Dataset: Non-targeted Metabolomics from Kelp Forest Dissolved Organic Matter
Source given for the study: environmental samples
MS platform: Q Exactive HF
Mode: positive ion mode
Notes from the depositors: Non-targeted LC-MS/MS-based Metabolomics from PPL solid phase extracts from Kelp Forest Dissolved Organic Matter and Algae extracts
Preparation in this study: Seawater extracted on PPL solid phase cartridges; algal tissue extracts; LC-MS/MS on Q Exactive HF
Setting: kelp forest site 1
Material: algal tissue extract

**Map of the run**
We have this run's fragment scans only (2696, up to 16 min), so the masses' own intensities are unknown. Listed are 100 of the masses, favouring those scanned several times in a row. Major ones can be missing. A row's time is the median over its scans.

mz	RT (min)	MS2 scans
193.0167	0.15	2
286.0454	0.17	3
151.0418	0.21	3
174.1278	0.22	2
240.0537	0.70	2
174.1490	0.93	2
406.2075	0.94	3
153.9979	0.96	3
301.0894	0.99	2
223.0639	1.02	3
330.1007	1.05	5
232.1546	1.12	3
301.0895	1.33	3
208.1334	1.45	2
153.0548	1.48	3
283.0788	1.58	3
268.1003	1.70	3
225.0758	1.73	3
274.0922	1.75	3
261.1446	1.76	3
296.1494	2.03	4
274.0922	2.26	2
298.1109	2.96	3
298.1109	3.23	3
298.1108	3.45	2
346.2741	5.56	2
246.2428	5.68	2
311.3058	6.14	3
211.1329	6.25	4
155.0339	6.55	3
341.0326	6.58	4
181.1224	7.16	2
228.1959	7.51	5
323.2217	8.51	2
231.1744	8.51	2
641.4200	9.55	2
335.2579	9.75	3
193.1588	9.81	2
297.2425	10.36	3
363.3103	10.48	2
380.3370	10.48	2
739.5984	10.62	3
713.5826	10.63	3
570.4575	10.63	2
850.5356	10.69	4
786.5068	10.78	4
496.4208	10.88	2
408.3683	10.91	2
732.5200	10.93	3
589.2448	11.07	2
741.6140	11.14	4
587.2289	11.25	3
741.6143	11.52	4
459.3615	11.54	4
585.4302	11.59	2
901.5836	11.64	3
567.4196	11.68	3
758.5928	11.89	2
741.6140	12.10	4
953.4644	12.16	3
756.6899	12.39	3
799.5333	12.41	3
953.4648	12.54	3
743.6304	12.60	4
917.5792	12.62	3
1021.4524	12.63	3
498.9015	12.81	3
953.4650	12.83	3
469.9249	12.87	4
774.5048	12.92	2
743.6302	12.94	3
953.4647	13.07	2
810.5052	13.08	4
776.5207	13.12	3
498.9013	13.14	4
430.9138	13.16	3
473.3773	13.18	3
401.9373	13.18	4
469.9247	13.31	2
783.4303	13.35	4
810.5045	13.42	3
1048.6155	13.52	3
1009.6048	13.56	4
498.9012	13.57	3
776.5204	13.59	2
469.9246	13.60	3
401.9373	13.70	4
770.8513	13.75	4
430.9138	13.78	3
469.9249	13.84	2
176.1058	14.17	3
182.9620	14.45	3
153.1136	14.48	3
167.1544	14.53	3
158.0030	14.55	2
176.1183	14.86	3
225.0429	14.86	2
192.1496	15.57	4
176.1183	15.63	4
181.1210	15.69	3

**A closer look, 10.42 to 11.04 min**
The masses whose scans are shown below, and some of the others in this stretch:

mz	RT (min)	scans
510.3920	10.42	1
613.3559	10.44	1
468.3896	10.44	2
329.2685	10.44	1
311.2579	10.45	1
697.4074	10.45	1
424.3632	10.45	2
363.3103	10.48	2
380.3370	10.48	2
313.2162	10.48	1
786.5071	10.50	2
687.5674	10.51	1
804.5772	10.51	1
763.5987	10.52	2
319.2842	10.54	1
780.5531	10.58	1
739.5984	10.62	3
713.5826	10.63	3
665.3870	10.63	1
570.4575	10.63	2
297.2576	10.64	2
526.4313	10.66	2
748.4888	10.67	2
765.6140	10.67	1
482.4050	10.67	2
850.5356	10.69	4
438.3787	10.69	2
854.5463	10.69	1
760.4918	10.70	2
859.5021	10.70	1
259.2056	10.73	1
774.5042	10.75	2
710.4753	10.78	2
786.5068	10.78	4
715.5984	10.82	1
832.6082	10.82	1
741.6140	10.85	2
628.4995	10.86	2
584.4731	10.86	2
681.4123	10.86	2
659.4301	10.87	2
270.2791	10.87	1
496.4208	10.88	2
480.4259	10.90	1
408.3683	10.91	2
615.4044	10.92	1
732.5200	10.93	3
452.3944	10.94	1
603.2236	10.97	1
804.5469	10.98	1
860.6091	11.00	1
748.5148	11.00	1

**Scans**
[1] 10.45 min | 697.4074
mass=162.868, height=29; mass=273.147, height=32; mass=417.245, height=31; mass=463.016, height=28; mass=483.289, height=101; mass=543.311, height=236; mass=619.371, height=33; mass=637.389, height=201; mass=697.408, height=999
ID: Tentative composition C42H58NaO7+.
Peak formulas, by exact mass: 697.408 precursor; 637.389 C40H54NaO5+; 483.289 C31H40NaO3+; 417.245 C28H33O3+; 273.147 C15H22NaO3+

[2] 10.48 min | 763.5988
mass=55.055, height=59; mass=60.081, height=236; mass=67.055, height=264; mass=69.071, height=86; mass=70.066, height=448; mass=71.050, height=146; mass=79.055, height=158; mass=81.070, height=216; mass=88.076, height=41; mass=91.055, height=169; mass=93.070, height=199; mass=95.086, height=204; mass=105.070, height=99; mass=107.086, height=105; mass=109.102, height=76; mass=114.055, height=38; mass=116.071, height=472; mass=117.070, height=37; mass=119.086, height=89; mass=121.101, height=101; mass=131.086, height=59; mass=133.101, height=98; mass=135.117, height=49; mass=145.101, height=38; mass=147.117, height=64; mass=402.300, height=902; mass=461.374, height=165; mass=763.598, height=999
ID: By mass alone: 147.117 C11H15+, 135.117 C10H15+, 133.101 C10H13+, 131.086 C10H11+, 121.101 C9H13+, 119.086 C9H11+, 116.071 C5H10NO2+, 109.102 C8H13+, 107.086 C8H11+, 105.070 C8H9+, 95.086 C7H11+, 93.070 C7H9+, 91.055 C7H7+, 81.070 C6H9+, 79.055 C6H7+, 71.050 C4H7O+, 70.066 C4H8N+, 69.071 C5H9+, 67.055 C5H7+, 60.081 C3H10N+. No formula scored well. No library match.

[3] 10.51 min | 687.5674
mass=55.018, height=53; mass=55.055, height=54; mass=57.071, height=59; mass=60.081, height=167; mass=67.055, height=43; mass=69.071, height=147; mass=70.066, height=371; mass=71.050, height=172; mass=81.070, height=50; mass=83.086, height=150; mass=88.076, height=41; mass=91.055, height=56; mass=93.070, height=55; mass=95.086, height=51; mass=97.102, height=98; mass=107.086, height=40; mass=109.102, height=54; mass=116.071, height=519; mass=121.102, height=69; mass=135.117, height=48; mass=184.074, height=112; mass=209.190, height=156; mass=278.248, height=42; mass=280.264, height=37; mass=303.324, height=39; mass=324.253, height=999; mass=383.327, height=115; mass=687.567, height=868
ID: Tentative composition C42H75N2O5+. Likely class: Carboxylic acids and derivatives.
Peak formulas, by exact mass: 687.567 precursor; 383.327 C22H43N2O3+; 324.253 C19H34NO3+; 209.190 C14H25O+; 135.117 C10H15+; 121.102 C9H13+; 116.071 C5H10NO2+; 109.102 C8H13+; 97.102 C7H13+; 95.086 C7H11+; 93.070 C7H9+; 91.055 C7H7+; 88.076 C4H10NO+; 83.086 C6H11+; 81.070 C6H9+; 71.050 C4H7O+; 70.066 C4H8N+; 69.071 C5H9+; 67.055 C5H7+; 60.081 C3H10N+; 57.071 C4H9+; 55.055 C4H7+; 55.018 C3H3O+

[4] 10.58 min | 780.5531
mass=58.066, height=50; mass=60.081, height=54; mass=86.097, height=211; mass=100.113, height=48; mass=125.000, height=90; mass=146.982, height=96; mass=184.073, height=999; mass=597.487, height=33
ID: Tentatively the lipid PC 36:5 (C44H78NO8P, [M+H]+).
Peak formulas, by exact mass: 184.073 C5H15NO4P+; 125.000 C2H6O4P+; 100.113 C6H14N+; 86.097 C5H12N+; 60.081 C3H10N+; 58.066 C3H8N+

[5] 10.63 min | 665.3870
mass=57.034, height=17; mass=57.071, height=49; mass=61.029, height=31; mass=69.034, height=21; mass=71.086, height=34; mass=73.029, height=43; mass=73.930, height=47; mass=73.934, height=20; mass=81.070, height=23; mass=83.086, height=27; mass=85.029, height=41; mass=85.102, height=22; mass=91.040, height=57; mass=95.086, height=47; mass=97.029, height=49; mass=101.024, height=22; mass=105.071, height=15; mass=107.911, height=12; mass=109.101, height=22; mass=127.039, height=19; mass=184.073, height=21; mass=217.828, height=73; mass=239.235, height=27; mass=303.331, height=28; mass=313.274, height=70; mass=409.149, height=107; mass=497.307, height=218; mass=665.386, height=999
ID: By mass alone: 127.039 C6H7O3+, 109.101 C8H13+, 105.071 C8H9+, 101.024 C4H5O3+, 97.029 C5H5O2+, 95.086 C7H11+, 91.040 C3H7O3+, 85.102 C6H13+, 85.029 C4H5O2+, 83.086 C6H11+, 81.070 C6H9+, 73.029 C3H5O2+, 71.086 C5H11+, 69.034 C4H5O+, 61.029 C2H5O2+, 57.071 C4H9+. No formula scored well. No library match.

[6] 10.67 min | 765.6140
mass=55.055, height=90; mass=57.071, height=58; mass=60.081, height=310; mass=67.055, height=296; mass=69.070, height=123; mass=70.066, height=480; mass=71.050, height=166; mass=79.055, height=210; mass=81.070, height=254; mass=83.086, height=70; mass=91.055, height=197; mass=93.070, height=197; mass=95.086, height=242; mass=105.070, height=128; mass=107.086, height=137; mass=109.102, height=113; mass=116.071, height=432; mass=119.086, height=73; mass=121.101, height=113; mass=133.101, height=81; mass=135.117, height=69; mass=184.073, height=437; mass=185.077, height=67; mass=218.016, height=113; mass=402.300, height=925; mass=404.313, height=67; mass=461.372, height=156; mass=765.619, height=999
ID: By mass alone: 135.117 C10H15+, 133.101 C10H13+, 121.101 C9H13+, 119.086 C9H11+, 116.071 C5H10NO2+, 109.102 C8H13+, 107.086 C8H11+, 105.070 C8H9+, 95.086 C7H11+, 93.070 C7H9+, 91.055 C7H7+, 83.086 C6H11+, 81.070 C6H9+, 79.055 C6H7+, 71.050 C4H7O+, 70.066 C4H8N+, 69.070 C5H9+, 67.055 C5H7+, 60.081 C3H10N+, 57.071 C4H9+, 55.055 C4H7+. No formula scored well. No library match.

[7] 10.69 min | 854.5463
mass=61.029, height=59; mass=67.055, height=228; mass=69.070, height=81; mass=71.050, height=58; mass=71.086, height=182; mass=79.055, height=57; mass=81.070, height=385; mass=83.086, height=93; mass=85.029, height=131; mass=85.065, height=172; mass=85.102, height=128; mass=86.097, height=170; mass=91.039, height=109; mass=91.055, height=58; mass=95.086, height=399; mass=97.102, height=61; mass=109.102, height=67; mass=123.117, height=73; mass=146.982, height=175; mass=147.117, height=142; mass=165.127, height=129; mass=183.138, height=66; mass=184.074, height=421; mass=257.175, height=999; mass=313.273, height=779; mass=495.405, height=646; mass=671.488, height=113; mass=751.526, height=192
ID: By mass alone: 147.117 C11H15+, 123.117 C9H15+, 109.102 C8H13+, 97.102 C7H13+, 95.086 C7H11+, 91.055 C7H7+, 91.039 C3H7O3+, 86.097 C5H12N+, 85.102 C6H13+, 85.065 C5H9O+, 85.029 C4H5O2+, 83.086 C6H11+, 81.070 C6H9+, 79.055 C6H7+, 71.086 C5H11+, 71.050 C4H7O+, 69.070 C5H9+, 67.055 C5H7+, 61.029 C2H5O2+. No formula scored well. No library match.

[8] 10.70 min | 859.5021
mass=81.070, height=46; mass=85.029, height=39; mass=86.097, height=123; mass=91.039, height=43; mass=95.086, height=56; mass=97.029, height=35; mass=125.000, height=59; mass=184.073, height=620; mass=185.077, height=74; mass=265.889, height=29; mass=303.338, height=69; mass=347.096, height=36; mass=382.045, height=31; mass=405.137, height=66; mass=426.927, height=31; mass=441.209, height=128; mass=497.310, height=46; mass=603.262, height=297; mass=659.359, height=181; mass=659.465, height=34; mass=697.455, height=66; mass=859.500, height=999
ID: By mass alone: 97.029 C5H5O2+, 95.086 C7H11+, 91.039 C3H7O3+, 86.097 C5H12N+, 85.029 C4H5O2+, 81.070 C6H9+. No formula scored well. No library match.

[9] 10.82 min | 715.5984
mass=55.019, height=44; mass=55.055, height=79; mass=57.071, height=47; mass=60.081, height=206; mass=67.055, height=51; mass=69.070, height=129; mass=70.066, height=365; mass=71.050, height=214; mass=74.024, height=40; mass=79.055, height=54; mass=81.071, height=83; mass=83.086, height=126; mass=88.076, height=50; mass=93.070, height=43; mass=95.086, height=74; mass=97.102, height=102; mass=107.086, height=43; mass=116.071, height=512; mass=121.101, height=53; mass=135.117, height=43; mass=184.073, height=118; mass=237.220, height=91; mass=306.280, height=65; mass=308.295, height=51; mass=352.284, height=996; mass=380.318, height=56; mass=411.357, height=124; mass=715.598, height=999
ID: By mass alone: 121.101 C9H13+, 116.071 C5H10NO2+, 97.102 C7H13+, 95.086 C7H11+, 83.086 C6H11+, 81.071 C6H9+, 79.055 C6H7+, 71.050 C4H7O+, 70.066 C4H8N+, 69.070 C5H9+, 67.055 C5H7+, 60.081 C3H10N+, 55.055 C4H7+. No formula scored well. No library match.

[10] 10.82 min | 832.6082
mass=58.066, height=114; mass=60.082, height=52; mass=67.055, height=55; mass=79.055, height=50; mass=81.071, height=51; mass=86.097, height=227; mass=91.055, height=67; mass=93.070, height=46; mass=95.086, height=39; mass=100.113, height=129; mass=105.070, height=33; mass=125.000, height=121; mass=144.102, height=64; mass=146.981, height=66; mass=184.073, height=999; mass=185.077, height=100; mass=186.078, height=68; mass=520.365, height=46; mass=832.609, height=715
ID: By mass alone: 100.113 C6H14N+, 91.055 C7H7+, 86.097 C5H12N+, 81.071 C6H9+, 67.055 C5H7+, 58.066 C3H8N+. No formula scored well. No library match.

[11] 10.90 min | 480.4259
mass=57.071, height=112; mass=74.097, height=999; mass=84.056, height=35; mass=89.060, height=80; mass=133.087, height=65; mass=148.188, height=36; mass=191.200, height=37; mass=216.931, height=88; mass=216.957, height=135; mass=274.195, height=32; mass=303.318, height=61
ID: Tentative composition C26H58NO6+. Likely class: Organooxygen compounds.
Peak formulas, by exact mass: 57.071 C4H9+

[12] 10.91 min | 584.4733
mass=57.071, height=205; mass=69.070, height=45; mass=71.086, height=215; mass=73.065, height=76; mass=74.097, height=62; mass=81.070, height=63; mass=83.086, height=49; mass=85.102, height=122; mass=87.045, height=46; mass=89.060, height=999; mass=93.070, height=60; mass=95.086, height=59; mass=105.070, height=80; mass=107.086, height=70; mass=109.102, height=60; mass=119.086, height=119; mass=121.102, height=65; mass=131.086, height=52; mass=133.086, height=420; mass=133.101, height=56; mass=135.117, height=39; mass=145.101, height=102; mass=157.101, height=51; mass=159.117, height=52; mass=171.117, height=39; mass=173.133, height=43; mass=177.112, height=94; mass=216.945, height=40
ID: Tentatively CCCCCCCCCCCCCCOCCOCCOCCOCCOCCOCCOCCOCCO or a related isomer (C30H62O9, [M+NH4]+). Likely class: Organooxygen compounds.
Peak formulas, by exact mass: 177.112 C8H17O4+; 173.133 C13H17+; 159.117 C12H15+; 157.101 C12H13+; 145.101 C11H13+; 133.101 C10H13+; 133.086 C6H13O3+; 131.086 C10H11+; 121.102 C9H13+; 119.086 C9H11+; 109.102 C8H13+; 107.086 C8H11+; 105.070 C8H9+; 95.086 C7H11+; 93.070 C7H9+; 89.060 C4H9O2+; 87.045 C4H7O2+; 85.102 C6H13+; 83.086 C6H11+; 81.070 C6H9+; 73.065 C4H9O+; 71.086 C5H11+; 69.070 C5H9+; 57.071 C4H9+

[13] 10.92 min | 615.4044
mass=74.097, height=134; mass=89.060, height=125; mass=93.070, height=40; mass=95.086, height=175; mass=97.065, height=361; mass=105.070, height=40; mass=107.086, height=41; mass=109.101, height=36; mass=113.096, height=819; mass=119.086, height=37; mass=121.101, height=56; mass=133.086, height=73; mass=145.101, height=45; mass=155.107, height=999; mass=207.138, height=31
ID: Tentative composition C40H55O5+.
Peak formulas, by exact mass: 155.107 C9H15O2+; 145.101 C11H13+; 121.101 C9H13+; 113.096 C7H13O+; 107.086 C8H11+; 97.065 C6H9O+; 95.086 C7H11+; 93.070 C7H9+

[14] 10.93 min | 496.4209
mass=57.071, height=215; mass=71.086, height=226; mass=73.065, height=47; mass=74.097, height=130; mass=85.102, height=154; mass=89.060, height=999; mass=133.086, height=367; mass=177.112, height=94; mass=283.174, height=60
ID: Tentatively 3,6,9,12,15,18-Hexaoxadotriacontan-1-ol, CCCCCCCCCCCCCCOCCOCCOCCOCCOCCOCCO or a related isomer (C26H54O7, [M+NH4]+). Likely class: Organooxygen compounds.
Peak formulas, by exact mass: 85.102 C6H13+; 73.065 C4H9O+; 71.086 C5H11+; 57.071 C4H9+

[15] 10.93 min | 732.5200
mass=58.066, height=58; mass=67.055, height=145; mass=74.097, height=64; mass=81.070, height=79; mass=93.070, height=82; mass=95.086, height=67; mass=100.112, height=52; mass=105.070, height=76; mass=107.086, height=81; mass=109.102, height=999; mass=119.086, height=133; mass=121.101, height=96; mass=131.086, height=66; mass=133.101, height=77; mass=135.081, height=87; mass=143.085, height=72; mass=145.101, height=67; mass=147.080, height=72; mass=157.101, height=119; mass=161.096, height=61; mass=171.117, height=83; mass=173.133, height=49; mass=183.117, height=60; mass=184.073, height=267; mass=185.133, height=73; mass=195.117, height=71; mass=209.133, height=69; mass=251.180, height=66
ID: Tentative composition C46H70NO6+.
Peak formulas, by exact mass: 251.180 C19H23+; 209.133 C16H17+; 195.117 C15H15+; 185.133 C14H17+; 183.117 C14H15+; 173.133 C13H17+; 171.117 C13H15+; 161.096 C11H13O+; 157.101 C12H13+; 147.080 C10H11O+; 145.101 C11H13+; 143.085 C11H11+; 135.081 C9H11O+; 133.101 C10H13+; 131.086 C10H11+; 121.101 C9H13+; 119.086 C9H11+; 109.102 C8H13+; 107.086 C8H11+; 105.070 C8H9+; 95.086 C7H11+; 93.070 C7H9+; 81.070 C6H9+; 67.055 C5H7+

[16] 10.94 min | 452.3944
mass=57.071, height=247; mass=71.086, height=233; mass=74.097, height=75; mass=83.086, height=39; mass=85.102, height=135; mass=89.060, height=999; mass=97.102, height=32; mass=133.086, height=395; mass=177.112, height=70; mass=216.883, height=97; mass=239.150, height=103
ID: Tentatively CCCCCCCCCCCCCCOCCOCCOCCOCCOCCO or a related isomer (C24H50O6, [M+NH4]+). Likely class: Organooxygen compounds.
Peak formulas, by exact mass: 239.150 C10H23O6+; 85.102 C6H13+; 71.086 C5H11+; 57.071 C4H9+

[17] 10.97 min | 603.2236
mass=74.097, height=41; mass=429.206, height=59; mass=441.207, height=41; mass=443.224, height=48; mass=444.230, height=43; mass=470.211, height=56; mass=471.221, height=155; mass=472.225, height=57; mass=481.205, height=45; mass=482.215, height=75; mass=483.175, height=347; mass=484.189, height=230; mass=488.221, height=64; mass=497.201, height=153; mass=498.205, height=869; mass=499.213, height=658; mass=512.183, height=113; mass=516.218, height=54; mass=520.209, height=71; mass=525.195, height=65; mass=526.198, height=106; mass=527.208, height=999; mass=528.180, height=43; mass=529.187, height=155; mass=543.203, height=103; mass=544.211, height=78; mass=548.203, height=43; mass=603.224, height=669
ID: Tentative composition C35H31N4O6+.

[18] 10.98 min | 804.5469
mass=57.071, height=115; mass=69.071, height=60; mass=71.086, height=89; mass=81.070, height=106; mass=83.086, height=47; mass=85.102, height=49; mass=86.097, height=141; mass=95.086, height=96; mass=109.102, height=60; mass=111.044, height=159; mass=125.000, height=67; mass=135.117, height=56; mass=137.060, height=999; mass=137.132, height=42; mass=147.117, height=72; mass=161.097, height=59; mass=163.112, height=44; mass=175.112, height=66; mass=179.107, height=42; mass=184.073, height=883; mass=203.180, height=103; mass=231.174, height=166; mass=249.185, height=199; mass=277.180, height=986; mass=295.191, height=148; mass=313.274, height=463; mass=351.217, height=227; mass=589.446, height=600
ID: By mass alone: 147.117 C11H15+, 135.117 C10H15+, 111.044 C6H7O2+, 109.102 C8H13+, 95.086 C7H11+, 86.097 C5H12N+, 81.070 C6H9+, 71.086 C5H11+, 69.071 C5H9+, 57.071 C4H9+. No formula scored well. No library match.

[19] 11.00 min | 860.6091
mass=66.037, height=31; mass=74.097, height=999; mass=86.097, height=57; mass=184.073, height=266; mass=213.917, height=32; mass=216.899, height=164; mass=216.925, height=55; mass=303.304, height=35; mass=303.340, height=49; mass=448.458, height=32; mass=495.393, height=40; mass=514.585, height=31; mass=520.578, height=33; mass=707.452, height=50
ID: By mass alone: 86.097 C5H12N+, 74.097 C4H12N+. No formula scored well. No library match.

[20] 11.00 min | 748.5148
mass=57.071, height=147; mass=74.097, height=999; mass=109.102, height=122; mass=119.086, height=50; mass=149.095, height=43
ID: Tentative composition C46H70NO7+.
Peak formulas, by exact mass: 119.086 C9H11+; 109.102 C8H13+; 57.071 C4H9+

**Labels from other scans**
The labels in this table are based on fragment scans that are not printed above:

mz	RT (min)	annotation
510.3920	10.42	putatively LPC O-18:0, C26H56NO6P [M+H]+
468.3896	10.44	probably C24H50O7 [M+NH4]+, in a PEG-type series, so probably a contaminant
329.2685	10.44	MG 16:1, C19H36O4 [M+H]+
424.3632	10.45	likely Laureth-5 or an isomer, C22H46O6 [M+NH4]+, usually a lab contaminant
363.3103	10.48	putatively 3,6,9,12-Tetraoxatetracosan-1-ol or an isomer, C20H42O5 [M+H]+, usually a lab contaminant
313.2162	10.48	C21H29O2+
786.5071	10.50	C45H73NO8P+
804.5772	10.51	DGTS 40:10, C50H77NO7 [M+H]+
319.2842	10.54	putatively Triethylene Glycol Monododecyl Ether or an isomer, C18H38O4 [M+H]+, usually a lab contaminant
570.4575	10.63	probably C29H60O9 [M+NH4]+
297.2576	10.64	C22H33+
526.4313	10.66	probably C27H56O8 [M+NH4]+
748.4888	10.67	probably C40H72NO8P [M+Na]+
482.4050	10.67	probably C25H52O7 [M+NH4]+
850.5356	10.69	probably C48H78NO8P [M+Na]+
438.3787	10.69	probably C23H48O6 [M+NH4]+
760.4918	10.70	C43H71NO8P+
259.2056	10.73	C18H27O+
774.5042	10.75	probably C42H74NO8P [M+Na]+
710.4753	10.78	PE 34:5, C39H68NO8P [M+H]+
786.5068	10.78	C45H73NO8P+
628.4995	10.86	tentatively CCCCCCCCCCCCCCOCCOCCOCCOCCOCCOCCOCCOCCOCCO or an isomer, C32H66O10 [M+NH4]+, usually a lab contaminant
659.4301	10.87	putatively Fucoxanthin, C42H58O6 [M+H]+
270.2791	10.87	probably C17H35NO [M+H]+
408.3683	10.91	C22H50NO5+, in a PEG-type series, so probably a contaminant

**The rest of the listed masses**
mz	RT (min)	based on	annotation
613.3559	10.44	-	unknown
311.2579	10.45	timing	probably [M+H-H2O]+ of the molecule that gives 329.2685 (MG 16:1)
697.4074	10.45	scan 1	tentatively C42H58NaO7+
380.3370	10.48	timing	probably [M+NH4]+ of the molecule that gives 363.3103 (putatively 3,6,9,12-Tetraoxatetracosan-1-ol or an isomer), usually a lab contaminant
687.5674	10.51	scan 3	tentatively C42H75N2O5+
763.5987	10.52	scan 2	unknown
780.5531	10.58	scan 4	tentatively PC 36:5, C44H78NO8P [M+H]+
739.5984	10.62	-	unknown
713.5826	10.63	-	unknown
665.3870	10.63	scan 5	unknown
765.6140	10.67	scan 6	unknown
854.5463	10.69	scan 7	unknown
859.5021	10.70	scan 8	unknown
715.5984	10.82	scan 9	unknown
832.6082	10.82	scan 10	unknown
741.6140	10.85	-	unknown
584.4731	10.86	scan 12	tentatively CCCCCCCCCCCCCCOCCOCCOCCOCCOCCOCCOCCOCCO or an isomer, C30H62O9 [M+NH4]+, usually a lab contaminant
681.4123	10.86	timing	probably [M+Na]+ of the molecule that gives 659.4301 (putatively Fucoxanthin)
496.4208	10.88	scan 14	tentatively 3,6,9,12,15,18-Hexaoxadotriacontan-1-ol or an isomer, C26H54O7 [M+NH4]+, usually a lab contaminant
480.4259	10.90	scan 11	tentatively C26H58NO6+, in a PEG-type series, so probably a contaminant
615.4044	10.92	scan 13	tentatively C40H55O5+
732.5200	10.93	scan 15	tentatively C46H70NO6+
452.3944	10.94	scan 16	tentatively CCCCCCCCCCCCCCOCCOCCOCCOCCOCCO or an isomer, C24H50O6 [M+NH4]+, usually a lab contaminant
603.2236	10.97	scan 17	tentatively C35H31N4O6+
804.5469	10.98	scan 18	unknown
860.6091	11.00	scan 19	unknown
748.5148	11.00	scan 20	tentatively C46H70NO7+

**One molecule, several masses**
- At 10.44 min, 2 masses probably come from one molecule, MG 16:1 (C19H36O4): 329.2685 [M+H]+ and 311.2579 [M+H-H2O]+.
- At 10.48 min, 2 masses probably come from one molecule, putatively 3,6,9,12-Tetraoxatetracosan-1-ol or an isomer (C20H42O5), usually a lab contaminant: 363.3103 [M+H]+ and 380.3370 [M+NH4]+.
- At 10.87 min, 2 masses probably come from one molecule, putatively Fucoxanthin (C42H58O6): 659.4301 [M+H]+ and 681.4123 [M+Na]+.